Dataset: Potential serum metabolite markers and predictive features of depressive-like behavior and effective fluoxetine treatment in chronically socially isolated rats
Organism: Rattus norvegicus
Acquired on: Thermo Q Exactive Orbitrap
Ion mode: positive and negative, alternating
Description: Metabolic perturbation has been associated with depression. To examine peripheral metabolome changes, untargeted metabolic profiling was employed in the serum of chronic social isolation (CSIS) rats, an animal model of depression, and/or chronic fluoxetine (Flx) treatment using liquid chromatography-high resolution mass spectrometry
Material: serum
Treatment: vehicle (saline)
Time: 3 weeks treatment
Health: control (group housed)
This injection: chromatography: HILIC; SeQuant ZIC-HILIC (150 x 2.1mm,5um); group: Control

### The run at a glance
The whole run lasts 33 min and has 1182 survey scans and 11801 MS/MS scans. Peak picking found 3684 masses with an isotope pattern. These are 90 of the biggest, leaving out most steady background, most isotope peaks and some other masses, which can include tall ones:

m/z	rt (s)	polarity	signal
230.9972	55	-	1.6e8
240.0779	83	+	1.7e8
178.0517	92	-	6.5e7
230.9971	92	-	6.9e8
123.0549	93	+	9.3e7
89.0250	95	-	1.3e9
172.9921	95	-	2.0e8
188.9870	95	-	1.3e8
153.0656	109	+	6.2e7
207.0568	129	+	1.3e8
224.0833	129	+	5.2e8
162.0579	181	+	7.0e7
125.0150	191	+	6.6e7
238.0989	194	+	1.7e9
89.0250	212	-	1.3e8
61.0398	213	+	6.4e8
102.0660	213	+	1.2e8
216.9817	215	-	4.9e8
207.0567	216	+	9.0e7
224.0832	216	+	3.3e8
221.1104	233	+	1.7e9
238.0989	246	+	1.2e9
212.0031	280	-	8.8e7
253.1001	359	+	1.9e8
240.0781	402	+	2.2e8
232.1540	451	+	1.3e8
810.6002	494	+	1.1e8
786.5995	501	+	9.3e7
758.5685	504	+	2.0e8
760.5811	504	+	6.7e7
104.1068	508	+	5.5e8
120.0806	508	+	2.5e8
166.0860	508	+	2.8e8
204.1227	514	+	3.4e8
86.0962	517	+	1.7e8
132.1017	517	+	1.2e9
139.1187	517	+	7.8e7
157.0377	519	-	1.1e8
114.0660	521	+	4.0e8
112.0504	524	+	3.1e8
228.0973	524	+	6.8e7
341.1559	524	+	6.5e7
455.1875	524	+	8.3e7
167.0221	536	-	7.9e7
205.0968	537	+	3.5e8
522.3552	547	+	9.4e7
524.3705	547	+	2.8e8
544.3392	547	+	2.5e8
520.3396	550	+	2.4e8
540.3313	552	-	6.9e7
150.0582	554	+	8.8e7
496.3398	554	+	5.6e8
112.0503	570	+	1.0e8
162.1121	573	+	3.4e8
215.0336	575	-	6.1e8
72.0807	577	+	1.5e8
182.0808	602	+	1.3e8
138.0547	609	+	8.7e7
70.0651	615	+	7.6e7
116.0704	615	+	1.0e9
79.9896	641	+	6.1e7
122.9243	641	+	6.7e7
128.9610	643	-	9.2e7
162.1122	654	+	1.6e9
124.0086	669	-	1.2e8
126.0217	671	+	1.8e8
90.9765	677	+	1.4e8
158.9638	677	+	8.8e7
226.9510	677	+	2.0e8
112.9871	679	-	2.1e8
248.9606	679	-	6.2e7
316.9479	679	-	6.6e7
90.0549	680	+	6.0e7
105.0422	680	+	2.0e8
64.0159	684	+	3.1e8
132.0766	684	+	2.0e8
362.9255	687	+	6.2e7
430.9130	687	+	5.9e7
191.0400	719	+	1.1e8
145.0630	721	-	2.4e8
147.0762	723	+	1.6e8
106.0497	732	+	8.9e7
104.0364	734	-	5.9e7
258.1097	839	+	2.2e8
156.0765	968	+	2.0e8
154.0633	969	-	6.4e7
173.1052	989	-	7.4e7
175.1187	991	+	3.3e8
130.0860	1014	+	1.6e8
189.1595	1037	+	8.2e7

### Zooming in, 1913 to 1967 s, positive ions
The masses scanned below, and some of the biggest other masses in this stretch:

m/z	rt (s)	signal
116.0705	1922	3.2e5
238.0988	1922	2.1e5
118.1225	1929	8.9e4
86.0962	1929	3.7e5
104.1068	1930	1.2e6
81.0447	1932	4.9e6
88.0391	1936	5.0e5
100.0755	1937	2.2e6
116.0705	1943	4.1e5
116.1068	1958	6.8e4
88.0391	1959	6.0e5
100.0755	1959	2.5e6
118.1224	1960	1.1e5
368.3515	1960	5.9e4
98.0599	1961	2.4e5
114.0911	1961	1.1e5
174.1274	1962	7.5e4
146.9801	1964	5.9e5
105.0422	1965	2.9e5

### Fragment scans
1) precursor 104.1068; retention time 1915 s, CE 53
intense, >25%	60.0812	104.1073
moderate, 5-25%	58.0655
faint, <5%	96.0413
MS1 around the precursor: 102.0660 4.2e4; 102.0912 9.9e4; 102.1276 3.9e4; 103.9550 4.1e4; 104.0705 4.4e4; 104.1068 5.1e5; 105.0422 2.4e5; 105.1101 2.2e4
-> The ion is C5H14NO+. Class: Organonitrogen compounds.
Peak formulas, by exact mass: m/z 58.0655 C3H8N+ (C2H6O lost); m/z 60.0812 C3H10N+ (C2H4O lost); m/z 104.1073 C5H14NO+ precursor

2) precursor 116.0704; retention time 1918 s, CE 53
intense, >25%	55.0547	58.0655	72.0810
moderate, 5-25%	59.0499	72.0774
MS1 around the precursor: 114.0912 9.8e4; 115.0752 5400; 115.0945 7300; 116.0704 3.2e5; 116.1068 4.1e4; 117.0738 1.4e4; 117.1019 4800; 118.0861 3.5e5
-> The ion is C5H10NO2+.
Peak formulas, by exact mass: m/z 55.0547 C4H7+ (CH3NO2 lost); m/z 58.0655 C3H8N+ (C2H2O2 lost); m/z 59.0499 C3H7O+ (C2H3NO lost); m/z 72.0810 C4H10N+ (CO2 lost)

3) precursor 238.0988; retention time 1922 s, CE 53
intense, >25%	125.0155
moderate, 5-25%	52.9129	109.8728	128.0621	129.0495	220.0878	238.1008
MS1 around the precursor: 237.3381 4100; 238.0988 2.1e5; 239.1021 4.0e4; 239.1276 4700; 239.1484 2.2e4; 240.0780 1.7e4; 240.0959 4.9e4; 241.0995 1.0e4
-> The ion is C13H17ClNO+. Class: Benzene and substituted derivatives.
Peak formulas, by exact mass: m/z 125.0155 C7H6Cl+ (C6H11NO lost); m/z 238.1008 C13H17ClNO+ precursor

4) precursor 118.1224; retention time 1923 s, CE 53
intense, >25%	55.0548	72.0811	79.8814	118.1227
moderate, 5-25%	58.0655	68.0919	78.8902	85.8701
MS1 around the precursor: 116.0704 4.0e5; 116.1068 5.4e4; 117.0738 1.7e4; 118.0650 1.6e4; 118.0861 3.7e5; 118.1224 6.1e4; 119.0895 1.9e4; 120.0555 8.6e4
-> The ion is C6H16NO+.
Peak formulas, by exact mass: m/z 55.0548 C4H7+; m/z 58.0655 C3H8N+ (C3H8O lost); m/z 72.0811 C4H10N+ (C2H6O lost); m/z 118.1227 C6H16NO+ precursor

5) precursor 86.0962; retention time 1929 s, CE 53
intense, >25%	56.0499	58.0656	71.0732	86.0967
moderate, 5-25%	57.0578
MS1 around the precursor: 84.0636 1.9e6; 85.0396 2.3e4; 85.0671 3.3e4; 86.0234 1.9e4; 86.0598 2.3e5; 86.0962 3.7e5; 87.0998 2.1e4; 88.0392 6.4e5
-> The ion is C5H12N+. Class: Organonitrogen compounds.
Peak formulas, by exact mass: m/z 56.0499 C3H6N+ (C2H6 lost); m/z 58.0656 C3H8N+ (C2H4 lost); m/z 86.0967 C5H12N+ precursor

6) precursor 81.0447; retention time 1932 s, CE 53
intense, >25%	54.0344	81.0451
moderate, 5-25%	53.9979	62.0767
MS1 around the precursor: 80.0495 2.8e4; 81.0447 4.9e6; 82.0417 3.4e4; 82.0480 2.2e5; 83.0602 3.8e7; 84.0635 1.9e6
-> The ion is C4H5N2+.
Peak formulas, by exact mass: m/z 54.0344 C3H4N+ (HCN lost); m/z 81.0451 C4H5N2+ precursor
Candidates for C4H4N2 [M+H]+, with the chance of each: Pyrimidine, c1cncnc1: 14%; Pyrazine, c1cnccn1: 7%; other: 79%

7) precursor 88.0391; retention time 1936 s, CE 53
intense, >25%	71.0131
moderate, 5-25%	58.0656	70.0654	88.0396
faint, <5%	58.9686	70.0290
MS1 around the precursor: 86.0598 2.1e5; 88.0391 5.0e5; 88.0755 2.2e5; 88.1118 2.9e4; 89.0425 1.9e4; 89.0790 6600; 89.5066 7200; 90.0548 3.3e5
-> The ion is C3H6NO2+.
Peak formulas, by exact mass: m/z 70.0290 C3H4NO+ (H2O lost); m/z 71.0131 C3H3O2+ (NH3 lost); m/z 88.0396 C3H6NO2+ precursor

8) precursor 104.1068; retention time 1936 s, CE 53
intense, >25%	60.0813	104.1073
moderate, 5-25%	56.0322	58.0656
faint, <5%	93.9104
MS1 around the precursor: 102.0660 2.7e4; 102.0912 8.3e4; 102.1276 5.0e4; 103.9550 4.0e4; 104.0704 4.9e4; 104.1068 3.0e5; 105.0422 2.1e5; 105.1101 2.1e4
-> The ion is C5H14NO+. Class: Organonitrogen compounds.
Peak formulas, by exact mass: m/z 58.0656 C3H8N+ (C2H6O lost); m/z 60.0813 C3H10N+ (C2H4O lost); m/z 104.1073 C5H14NO+ precursor

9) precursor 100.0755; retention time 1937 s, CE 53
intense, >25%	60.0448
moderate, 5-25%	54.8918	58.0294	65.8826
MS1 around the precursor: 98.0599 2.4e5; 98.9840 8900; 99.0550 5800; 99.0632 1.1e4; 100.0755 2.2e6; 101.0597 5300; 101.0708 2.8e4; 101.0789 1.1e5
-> The ion is C5H10NO+.
Peak formulas, by exact mass: m/z 58.0294 C2H4NO+ (C3H6 lost); m/z 60.0448 C2H6NO+ (C3H4 lost)

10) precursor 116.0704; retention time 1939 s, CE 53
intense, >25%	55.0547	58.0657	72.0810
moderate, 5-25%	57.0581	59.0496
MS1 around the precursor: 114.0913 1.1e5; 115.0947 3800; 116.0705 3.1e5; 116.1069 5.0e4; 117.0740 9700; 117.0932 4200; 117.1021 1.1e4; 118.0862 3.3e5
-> The ion is C5H10NO2+.
Peak formulas, by exact mass: m/z 55.0547 C4H7+ (CH3NO2 lost); m/z 58.0657 C3H8N+ (C2H2O2 lost); m/z 59.0496 C3H7O+ (C2H3NO lost); m/z 72.0810 C4H10N+ (CO2 lost)

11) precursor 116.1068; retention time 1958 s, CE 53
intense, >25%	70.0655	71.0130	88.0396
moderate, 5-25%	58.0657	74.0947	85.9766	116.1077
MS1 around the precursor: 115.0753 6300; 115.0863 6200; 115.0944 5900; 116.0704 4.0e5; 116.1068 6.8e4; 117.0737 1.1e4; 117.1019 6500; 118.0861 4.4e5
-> The ion is C6H14NO+. This scan alone may not settle the call. Much of the strong signal is not assigned to this ion. The spectrum may be mixed.

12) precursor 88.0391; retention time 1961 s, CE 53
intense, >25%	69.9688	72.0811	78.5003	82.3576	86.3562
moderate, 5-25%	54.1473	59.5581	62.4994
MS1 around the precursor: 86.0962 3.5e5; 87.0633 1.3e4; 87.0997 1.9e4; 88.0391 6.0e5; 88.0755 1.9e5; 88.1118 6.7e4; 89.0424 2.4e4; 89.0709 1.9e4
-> Tentative composition C3H6NO2+. This scan alone may not settle the call. Much of the strong signal is not assigned to this ion.

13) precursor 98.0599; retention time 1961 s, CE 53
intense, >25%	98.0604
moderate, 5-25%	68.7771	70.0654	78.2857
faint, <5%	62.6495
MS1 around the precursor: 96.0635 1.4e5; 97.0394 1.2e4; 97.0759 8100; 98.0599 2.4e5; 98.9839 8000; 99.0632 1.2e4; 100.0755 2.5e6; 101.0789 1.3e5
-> The ion is C5H8NO+. This scan alone may not settle the call.

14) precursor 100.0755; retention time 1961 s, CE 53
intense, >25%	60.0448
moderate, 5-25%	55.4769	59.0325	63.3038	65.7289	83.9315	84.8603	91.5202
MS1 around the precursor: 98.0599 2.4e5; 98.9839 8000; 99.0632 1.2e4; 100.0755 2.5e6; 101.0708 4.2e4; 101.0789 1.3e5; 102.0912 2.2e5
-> The ion is C5H10NO+.
Peak formulas, by exact mass: m/z 60.0448 C2H6NO+ (C3H4 lost)

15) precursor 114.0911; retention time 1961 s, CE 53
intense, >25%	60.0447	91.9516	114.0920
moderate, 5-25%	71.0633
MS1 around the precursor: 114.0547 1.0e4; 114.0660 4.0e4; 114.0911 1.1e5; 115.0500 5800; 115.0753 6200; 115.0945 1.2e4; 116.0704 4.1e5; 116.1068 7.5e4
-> Tentative composition C6H12NO+.

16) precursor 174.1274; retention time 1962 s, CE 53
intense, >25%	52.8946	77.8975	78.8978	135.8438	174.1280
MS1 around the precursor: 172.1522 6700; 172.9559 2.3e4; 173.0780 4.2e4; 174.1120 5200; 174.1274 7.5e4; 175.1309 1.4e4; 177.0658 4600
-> Tentative composition C12H16N+. Much of the strong signal is not assigned to this ion.

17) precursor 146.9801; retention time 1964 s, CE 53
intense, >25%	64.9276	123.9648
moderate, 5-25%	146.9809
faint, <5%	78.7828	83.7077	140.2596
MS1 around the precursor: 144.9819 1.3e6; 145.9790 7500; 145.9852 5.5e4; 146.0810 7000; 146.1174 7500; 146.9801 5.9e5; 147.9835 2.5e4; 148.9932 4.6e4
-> Likely inorganic or metal-containing ion.

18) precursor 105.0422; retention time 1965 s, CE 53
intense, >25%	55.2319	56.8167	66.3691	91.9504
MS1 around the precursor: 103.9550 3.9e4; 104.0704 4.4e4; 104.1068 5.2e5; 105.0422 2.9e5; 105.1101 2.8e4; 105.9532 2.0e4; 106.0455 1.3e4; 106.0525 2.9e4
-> The ion is C4H6N2Na+. This ion alone may not settle the call. Much of the strong signal is not assigned to this ion.

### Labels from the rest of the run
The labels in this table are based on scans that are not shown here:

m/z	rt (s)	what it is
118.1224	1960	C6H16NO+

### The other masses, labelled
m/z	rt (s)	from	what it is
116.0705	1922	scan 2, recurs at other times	C5H10NO2+ (perhaps background, or a peak's tail)
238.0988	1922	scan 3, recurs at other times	C13H17ClNO+ (perhaps background, or a peak's tail)
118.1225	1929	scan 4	C6H16NO+
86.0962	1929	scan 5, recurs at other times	C5H12N+ (perhaps background, or a peak's tail)
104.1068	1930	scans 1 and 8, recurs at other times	C5H14NO+ (perhaps background, or a peak's tail)
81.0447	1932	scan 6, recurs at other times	C4H5N2+ (perhaps background, or a peak's tail)
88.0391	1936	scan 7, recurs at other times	C3H6NO2+ (perhaps background, or a peak's tail)
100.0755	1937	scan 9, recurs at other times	C5H10NO+ (perhaps background, or a peak's tail)
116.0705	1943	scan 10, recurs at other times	C5H10NO2+ (perhaps background, or a peak's tail)
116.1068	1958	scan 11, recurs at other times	probably C6H14NO+ (the spectrum may be mixed) (perhaps background, or a peak's tail)
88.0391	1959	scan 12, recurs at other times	tentatively C3H6NO2+ (the spectrum may be mixed) (perhaps background, or a peak's tail)
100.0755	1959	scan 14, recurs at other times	C5H10NO+ (perhaps background, or a peak's tail)
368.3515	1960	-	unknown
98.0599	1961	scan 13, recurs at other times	probably C5H8NO+ (perhaps background, or a peak's tail)
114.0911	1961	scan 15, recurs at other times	tentatively C6H12NO+ (perhaps background, or a peak's tail)
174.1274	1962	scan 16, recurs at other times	tentatively C12H16N+ (the spectrum may be mixed) (perhaps background, or a peak's tail)
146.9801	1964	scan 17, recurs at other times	probably an inorganic or metal-containing ion (perhaps background, or a peak's tail)
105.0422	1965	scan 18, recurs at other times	probably C4H6N2Na+ (the spectrum may be mixed) (perhaps background, or a peak's tail)